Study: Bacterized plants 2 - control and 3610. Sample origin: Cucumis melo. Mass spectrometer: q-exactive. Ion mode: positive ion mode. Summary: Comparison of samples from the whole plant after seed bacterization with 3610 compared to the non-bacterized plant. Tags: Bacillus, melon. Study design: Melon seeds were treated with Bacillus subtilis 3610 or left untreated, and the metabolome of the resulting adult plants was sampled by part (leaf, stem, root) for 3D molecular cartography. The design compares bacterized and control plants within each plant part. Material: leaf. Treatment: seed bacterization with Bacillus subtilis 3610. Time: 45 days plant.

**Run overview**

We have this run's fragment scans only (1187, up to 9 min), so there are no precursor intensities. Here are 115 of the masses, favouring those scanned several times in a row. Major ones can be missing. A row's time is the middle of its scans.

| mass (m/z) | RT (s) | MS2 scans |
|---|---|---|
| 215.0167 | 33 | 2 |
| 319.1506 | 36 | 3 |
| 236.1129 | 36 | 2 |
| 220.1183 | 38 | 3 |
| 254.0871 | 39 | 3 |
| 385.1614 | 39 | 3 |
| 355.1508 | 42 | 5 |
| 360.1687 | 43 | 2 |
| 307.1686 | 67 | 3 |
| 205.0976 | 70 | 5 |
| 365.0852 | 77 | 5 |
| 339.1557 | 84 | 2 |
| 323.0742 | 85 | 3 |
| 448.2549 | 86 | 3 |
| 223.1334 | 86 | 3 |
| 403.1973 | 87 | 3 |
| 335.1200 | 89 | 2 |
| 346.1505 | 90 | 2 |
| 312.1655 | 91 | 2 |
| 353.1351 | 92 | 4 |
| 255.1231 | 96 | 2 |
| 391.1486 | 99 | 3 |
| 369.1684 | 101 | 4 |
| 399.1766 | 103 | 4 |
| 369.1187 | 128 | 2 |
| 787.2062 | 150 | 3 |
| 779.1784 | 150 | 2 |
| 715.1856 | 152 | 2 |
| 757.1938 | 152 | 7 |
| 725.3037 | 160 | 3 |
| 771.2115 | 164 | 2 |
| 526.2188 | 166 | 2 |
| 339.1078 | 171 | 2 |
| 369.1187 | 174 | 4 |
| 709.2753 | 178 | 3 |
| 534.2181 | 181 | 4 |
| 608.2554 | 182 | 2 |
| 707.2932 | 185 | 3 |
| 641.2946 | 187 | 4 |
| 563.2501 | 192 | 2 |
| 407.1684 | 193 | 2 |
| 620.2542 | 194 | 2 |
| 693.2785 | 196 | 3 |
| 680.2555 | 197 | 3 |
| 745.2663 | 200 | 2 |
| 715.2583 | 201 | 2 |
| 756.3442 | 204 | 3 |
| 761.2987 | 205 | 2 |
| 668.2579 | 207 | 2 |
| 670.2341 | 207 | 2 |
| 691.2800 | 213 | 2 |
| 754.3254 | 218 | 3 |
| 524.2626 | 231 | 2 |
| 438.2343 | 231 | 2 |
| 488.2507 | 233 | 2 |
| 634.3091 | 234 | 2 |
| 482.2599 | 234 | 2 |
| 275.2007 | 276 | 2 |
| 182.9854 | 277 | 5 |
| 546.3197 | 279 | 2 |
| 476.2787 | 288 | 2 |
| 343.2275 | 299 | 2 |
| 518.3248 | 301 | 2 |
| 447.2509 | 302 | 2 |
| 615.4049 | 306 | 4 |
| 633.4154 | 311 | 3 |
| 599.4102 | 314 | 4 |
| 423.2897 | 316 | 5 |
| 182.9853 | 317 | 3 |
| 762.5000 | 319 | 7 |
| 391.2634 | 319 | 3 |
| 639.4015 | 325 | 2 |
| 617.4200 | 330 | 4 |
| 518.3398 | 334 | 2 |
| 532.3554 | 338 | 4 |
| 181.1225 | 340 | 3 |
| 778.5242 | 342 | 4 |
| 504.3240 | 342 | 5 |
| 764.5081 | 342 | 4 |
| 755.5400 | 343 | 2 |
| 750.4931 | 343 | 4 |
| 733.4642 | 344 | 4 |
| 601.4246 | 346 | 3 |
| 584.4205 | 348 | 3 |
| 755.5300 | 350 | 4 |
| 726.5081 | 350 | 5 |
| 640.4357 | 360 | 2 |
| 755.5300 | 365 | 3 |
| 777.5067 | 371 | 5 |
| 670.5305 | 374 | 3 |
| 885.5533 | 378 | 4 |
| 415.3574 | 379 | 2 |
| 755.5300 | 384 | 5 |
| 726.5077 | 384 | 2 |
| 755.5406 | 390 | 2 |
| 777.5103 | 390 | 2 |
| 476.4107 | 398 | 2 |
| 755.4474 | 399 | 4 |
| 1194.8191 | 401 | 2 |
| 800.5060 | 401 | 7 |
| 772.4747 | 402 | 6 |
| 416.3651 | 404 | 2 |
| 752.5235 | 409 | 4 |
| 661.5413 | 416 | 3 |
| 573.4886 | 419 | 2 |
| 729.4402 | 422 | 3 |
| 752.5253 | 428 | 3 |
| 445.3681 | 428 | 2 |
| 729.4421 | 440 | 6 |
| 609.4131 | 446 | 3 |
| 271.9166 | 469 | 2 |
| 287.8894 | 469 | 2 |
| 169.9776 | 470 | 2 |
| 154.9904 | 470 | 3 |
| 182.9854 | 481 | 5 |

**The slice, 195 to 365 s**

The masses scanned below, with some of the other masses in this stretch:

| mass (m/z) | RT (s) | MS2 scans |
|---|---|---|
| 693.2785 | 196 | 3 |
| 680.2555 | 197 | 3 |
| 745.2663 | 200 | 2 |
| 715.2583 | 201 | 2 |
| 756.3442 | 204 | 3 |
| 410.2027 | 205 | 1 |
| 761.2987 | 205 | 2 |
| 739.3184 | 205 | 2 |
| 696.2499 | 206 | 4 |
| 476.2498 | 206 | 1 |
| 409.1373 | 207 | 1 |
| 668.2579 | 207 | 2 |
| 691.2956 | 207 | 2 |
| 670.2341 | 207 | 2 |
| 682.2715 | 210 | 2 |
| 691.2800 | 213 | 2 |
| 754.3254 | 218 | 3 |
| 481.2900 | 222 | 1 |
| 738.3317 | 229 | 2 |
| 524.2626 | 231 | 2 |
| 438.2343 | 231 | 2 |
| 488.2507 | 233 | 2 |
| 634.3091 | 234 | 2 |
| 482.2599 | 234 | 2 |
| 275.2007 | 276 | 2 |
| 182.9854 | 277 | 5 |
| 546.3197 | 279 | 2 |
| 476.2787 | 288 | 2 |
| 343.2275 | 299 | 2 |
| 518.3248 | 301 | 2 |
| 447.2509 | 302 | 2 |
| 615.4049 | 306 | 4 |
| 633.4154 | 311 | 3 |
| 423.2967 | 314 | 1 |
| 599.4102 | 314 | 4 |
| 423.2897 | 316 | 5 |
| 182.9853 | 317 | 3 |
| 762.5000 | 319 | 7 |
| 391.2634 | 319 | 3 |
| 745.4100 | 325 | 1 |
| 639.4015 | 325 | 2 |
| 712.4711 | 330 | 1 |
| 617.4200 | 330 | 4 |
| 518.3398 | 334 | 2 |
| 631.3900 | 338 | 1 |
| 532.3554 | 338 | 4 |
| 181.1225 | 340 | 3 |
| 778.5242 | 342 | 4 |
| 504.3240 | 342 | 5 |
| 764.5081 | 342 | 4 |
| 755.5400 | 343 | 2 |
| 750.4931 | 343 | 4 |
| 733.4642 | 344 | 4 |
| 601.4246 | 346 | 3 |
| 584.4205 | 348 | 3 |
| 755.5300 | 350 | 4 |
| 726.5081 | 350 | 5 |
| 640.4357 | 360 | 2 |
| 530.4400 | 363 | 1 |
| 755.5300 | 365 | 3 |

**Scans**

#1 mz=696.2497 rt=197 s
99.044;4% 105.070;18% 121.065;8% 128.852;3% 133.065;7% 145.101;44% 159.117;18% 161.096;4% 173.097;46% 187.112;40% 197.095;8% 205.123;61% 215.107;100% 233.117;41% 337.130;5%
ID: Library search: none. Ranked ion formulas (unconfirmed): C32H42NO16+ 0.66. If right, neutral C32H38O16, [M+NH4]+. Under C32H42NO16+: fragments: 215.107 C14H15O2+, 205.123 C13H17O2+, 173.097 C12H13O+.

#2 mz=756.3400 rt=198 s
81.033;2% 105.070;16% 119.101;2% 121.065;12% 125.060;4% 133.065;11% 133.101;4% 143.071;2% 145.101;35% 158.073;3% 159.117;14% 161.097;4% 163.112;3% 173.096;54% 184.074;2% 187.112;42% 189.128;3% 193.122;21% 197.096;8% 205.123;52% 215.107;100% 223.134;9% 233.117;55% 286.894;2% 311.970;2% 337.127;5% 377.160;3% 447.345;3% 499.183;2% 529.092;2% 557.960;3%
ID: Best ion formula, uncertain: C36H54NO16+. Estimated probability 0.57.

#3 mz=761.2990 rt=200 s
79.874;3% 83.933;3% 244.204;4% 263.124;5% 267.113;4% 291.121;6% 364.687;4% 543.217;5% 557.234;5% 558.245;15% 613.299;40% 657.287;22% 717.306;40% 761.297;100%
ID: Assigned product ions: 657.287 C33H46NaO12+, 613.299 C32H46NaO10+, 557.234 C28H38NaO10+, 291.121 C14H20NaO5+. Likely formula C36H50O16 ([M+Na]+, ion C36H50NaO16+). Estimated probability 0.87.

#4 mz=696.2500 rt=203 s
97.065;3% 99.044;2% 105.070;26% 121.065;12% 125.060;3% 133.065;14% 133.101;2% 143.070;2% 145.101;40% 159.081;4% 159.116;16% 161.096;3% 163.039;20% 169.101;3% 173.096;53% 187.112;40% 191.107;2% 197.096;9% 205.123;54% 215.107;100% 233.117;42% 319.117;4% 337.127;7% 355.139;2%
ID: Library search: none. Ranked ion formulas (unconfirmed): C32H42NO16+ 0.82. If right, neutral C32H38O16, [M+NH4]+. Small ions: 145.101 C11H13+, 121.065 C8H9O+, 105.070 C8H9+.

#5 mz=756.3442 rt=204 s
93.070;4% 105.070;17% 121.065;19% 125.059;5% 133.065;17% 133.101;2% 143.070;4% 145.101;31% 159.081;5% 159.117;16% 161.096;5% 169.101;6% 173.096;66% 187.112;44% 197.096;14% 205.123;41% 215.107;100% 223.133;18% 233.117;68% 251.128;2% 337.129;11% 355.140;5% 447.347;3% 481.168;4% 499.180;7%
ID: Appears at about the same time as scan 3, and together they fit one molecule, C36H50O16, as [M+Na]+ there and [M+NH4]+ here. That would make the ion C36H54NO16+.

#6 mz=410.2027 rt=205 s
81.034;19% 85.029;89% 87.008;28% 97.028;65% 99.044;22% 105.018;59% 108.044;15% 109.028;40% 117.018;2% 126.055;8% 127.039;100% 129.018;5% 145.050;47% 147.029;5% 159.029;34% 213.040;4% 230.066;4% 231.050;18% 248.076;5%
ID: Assigned ions: 127.039 C6H7O3+, 97.028 C5H5O2+, 85.029 C4H5O2+. Likely formula C17H28O10 ([M+NH4]+, ion C17H32NO10+). Estimated probability 0.91.
Possible structures for C17H28O10 [M+NH4]+ (probability): CCCCCCCC(=O)OC1OC(COC(=O)CC(=O)O)C(O)C(O)C1O (in silico) 0.19; not listed 0.81

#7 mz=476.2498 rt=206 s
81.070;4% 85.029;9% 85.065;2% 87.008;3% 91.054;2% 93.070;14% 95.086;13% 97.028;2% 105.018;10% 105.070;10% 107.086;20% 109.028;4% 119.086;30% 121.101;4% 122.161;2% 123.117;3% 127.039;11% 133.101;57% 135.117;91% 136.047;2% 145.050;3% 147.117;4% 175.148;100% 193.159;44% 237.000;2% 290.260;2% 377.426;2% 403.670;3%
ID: Likely formula C22H34O10 ([M+NH4]+, ion C22H38NO10+). Estimated probability 0.97. Likely class: Prenol lipids.

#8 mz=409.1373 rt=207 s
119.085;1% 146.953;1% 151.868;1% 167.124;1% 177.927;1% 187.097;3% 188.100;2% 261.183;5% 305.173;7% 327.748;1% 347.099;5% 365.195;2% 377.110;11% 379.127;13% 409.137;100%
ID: Fragment formulas: 379.127 C19H20N2NaO5+, 377.110 C19H18N2NaO5+. Likely formula C20H22N2O6 ([M+Na]+, ion C20H22N2NaO6+). Estimated probability 0.78.

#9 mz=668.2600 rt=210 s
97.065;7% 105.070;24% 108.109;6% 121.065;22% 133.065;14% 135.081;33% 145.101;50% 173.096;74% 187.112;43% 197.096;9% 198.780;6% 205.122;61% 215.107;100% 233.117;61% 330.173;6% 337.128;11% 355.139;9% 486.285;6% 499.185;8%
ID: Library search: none. Formula: undetermined. Small ions: 145.101 C11H13+, 135.081 C9H11O+, 121.065 C8H9O+, 105.070 C8H9+, 97.065 C6H9O+.

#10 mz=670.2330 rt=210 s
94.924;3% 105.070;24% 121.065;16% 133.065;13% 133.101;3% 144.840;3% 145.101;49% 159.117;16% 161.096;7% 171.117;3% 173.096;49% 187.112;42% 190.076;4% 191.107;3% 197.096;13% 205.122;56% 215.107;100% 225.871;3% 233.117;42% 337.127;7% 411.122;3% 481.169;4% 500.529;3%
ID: Best ion formula, uncertain: C30H40NO16+. Estimated probability 0.62.

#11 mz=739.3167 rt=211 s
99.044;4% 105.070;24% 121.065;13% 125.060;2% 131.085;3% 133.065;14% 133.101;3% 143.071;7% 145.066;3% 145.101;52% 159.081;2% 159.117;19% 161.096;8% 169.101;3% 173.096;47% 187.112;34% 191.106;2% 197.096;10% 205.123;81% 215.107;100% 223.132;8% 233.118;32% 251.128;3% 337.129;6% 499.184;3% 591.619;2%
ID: Comes out with scan 3, and the two masses fit one molecule, C36H50O16, as [M+Na]+ there and [M+H]+ here. That would make the ion C36H51O16+.

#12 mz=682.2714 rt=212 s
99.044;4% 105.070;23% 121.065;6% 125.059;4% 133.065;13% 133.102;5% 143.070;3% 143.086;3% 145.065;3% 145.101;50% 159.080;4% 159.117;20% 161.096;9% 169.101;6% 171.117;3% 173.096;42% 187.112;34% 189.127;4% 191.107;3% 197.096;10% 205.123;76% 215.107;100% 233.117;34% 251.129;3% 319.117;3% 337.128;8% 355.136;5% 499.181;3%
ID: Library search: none. Ranked ion formulas (unconfirmed): C32H44NO15+ 0.78. If right, neutral C32H40O15, [M+NH4]+. Under C32H44NO15+: assigned ions: 215.107 C14H15O2+, 205.123 C13H17O2+.

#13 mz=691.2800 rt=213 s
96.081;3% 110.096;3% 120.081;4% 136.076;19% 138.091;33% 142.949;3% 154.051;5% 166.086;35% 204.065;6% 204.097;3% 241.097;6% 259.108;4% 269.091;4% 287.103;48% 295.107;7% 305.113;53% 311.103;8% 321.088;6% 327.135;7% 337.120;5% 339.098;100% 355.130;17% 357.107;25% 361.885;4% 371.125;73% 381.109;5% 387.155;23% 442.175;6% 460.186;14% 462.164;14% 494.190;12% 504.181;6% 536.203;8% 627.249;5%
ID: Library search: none. Formula: undetermined. Small ions: 138.091 C8H12NO+, 136.076 C8H10NO+.

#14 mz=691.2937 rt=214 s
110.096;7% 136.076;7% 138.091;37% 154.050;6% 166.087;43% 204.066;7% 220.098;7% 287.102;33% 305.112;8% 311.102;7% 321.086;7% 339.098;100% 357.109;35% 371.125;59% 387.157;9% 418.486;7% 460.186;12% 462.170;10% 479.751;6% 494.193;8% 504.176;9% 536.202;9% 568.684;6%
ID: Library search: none. Formula: undetermined. Small ions: 154.050 C7H8NO3+, 138.091 C8H12NO+, 136.076 C8H10NO+, 110.096 C7H12N+.

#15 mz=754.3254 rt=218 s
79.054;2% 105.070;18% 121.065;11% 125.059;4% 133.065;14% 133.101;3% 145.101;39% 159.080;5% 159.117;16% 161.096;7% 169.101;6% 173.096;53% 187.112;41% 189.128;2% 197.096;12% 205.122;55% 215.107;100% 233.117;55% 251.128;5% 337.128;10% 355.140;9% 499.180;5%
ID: Best ion formula, uncertain: C36H52NO16+. Estimated probability 0.54.

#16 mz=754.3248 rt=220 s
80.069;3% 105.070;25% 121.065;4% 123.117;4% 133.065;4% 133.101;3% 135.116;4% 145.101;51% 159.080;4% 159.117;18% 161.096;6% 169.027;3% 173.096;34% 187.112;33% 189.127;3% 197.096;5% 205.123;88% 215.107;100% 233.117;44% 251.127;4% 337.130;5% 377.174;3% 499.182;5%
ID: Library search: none. Ranked ion formulas (unconfirmed): C31H52N3O18+ 0.30; C43H48NO11+ 0.13. Small ions: 159.117 C12H15+, 145.101 C11H13+, 105.070 C8H9+.

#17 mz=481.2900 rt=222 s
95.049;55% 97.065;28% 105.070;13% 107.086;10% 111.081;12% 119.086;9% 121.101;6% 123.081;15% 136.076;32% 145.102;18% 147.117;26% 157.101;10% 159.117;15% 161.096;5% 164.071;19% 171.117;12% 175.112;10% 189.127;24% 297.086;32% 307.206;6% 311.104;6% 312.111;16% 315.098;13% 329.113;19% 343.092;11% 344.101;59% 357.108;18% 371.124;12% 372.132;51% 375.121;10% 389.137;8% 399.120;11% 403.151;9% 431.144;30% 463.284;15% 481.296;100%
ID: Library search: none. Formula: undetermined. Small ions: 147.117 C11H15+, 145.102 C11H13+, 136.076 C8H10NO+, 97.065 C6H9O+, 95.049 C6H7O+.

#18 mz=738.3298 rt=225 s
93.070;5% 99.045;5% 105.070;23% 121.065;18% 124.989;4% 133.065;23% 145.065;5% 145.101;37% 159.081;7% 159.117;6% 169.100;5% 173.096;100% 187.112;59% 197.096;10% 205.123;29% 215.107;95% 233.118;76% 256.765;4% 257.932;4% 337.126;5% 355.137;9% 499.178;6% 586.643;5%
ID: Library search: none. Ranked ion formulas (unconfirmed): C43H48NO10+ 0.14. Small ions: 159.117 C12H15+, 145.101 C11H13+, 121.065 C8H9O+, 105.070 C8H9+, 99.045 C5H7O2+.

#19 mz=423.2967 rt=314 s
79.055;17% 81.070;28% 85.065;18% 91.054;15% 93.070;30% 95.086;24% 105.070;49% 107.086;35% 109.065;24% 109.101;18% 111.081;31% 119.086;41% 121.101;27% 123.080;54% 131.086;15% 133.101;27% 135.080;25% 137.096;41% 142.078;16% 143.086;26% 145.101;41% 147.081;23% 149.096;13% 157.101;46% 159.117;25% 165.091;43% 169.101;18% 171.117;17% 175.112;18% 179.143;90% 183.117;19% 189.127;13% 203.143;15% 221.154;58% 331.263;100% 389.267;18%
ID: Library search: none. Ranked ion formulas (unconfirmed): C22H39N4O4+ 0.63. If right, neutral C22H38N4O4, [M+H]+. Small ions: 157.101 C12H13+, 145.101 C11H13+, 137.096 C9H13O+, 123.080 C8H11O+, 105.070 C8H9+.

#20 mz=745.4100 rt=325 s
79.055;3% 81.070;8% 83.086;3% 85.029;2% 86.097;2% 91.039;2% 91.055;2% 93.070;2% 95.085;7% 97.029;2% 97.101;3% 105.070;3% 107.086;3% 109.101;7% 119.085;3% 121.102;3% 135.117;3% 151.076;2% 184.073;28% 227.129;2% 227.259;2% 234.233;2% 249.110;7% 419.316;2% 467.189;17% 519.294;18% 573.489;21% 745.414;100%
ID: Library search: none. Formula: undetermined. Small ions: 135.117 C10H15+, 109.101 C8H13+, 95.085 C7H11+, 83.086 C6H11+, 81.070 C6H9+.

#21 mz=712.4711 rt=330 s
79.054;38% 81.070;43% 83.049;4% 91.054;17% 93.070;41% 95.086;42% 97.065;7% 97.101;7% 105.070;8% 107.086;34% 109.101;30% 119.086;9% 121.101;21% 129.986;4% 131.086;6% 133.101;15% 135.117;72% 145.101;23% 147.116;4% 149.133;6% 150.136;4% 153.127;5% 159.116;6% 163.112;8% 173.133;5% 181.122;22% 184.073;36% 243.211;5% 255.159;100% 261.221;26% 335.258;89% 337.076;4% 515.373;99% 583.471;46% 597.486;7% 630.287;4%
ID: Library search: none. Ranked ion formulas (unconfirmed): C42H67NO6P+ 0.32. Small ions: 135.117 C10H15+, 95.086 C7H11+, 93.070 C7H9+, 81.070 C6H9+, 79.054 C6H7+.

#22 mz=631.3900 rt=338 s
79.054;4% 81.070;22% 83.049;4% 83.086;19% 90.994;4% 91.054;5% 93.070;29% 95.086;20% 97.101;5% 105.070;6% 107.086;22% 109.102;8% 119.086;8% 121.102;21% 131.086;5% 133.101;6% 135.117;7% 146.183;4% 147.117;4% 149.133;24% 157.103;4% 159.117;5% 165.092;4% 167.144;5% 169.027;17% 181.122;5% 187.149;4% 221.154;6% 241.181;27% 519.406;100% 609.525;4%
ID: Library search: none. Ranked ion formulas (unconfirmed): C33H61O7P2+ 0.30. Small ions: 149.133 C11H17+, 121.102 C9H13+, 107.086 C8H11+, 93.070 C7H9+, 81.070 C6H9+.

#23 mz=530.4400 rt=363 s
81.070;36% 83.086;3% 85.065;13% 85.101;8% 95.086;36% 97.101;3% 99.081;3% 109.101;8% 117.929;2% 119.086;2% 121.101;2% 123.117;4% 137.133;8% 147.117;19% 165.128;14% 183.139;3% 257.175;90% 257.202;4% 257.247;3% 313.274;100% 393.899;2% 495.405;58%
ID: Peaks explained: 313.274 C19H37O3+, 257.175 C14H25O4+. Best ion formula, uncertain: C30H60NO6+.

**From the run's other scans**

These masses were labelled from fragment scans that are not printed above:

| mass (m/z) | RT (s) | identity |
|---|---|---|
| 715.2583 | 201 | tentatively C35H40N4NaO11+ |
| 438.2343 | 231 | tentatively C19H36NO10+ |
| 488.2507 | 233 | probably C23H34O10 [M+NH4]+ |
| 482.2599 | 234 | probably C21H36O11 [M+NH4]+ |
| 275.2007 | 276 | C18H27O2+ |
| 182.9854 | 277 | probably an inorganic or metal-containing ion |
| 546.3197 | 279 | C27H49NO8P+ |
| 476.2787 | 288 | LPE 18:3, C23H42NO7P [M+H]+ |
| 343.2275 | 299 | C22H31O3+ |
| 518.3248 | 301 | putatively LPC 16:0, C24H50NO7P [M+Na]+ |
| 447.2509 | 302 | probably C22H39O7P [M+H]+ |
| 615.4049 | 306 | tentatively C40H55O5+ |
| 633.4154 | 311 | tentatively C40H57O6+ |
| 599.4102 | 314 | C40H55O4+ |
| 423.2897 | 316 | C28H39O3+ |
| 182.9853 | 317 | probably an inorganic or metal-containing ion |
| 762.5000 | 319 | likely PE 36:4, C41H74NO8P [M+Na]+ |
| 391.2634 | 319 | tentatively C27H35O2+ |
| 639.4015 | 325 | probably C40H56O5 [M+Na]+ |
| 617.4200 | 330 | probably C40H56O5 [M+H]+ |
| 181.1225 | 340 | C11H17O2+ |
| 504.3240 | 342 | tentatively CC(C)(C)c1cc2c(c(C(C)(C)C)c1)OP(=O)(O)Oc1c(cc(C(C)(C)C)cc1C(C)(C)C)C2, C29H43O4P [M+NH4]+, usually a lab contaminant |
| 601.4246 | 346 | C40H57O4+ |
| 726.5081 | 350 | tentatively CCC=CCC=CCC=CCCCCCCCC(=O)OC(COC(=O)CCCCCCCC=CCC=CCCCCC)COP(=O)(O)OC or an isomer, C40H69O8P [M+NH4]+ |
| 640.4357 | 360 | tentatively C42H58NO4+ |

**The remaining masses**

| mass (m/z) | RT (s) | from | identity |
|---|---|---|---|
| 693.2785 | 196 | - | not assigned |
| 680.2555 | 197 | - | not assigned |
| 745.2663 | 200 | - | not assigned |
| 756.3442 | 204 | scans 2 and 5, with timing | probably [M+NH4]+ of the molecule that gives 761.2987 (C36H50O16) |
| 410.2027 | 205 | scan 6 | probably C17H28O10 [M+NH4]+ |
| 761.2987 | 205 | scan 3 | probably C36H50O16 [M+Na]+ |
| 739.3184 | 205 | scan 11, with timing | probably [M+H]+ of the molecule that gives 761.2987 (C36H50O16) |
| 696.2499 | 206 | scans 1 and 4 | not assigned |
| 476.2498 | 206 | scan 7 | probably C22H34O10 [M+NH4]+ |
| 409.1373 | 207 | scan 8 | probably C20H22N2O6 [M+Na]+ |
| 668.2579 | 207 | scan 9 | not assigned |
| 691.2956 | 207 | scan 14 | not assigned |
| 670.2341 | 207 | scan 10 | tentatively C30H40NO16+ |
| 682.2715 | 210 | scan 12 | not assigned |
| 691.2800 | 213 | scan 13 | not assigned |
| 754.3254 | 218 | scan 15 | tentatively C36H52NO16+ |
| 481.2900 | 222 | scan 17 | not assigned |
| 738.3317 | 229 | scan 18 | not assigned |
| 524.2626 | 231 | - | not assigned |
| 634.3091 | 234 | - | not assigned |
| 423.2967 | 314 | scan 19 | not assigned |
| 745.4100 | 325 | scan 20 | not assigned |
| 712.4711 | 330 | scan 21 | not assigned |
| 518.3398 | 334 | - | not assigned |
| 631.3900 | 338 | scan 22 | not assigned |
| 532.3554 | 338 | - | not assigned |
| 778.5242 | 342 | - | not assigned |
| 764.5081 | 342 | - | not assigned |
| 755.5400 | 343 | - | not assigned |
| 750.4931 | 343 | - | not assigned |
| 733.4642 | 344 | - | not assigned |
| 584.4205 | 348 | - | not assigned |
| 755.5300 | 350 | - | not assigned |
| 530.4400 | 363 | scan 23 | tentatively C30H60NO6+ |
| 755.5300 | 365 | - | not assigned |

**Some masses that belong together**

- At 205 s, 3 masses probably come from one molecule, C36H50O16: 761.2987 [M+Na]+, 739.3184 [M+H]+ and 756.3442 [M+NH4]+.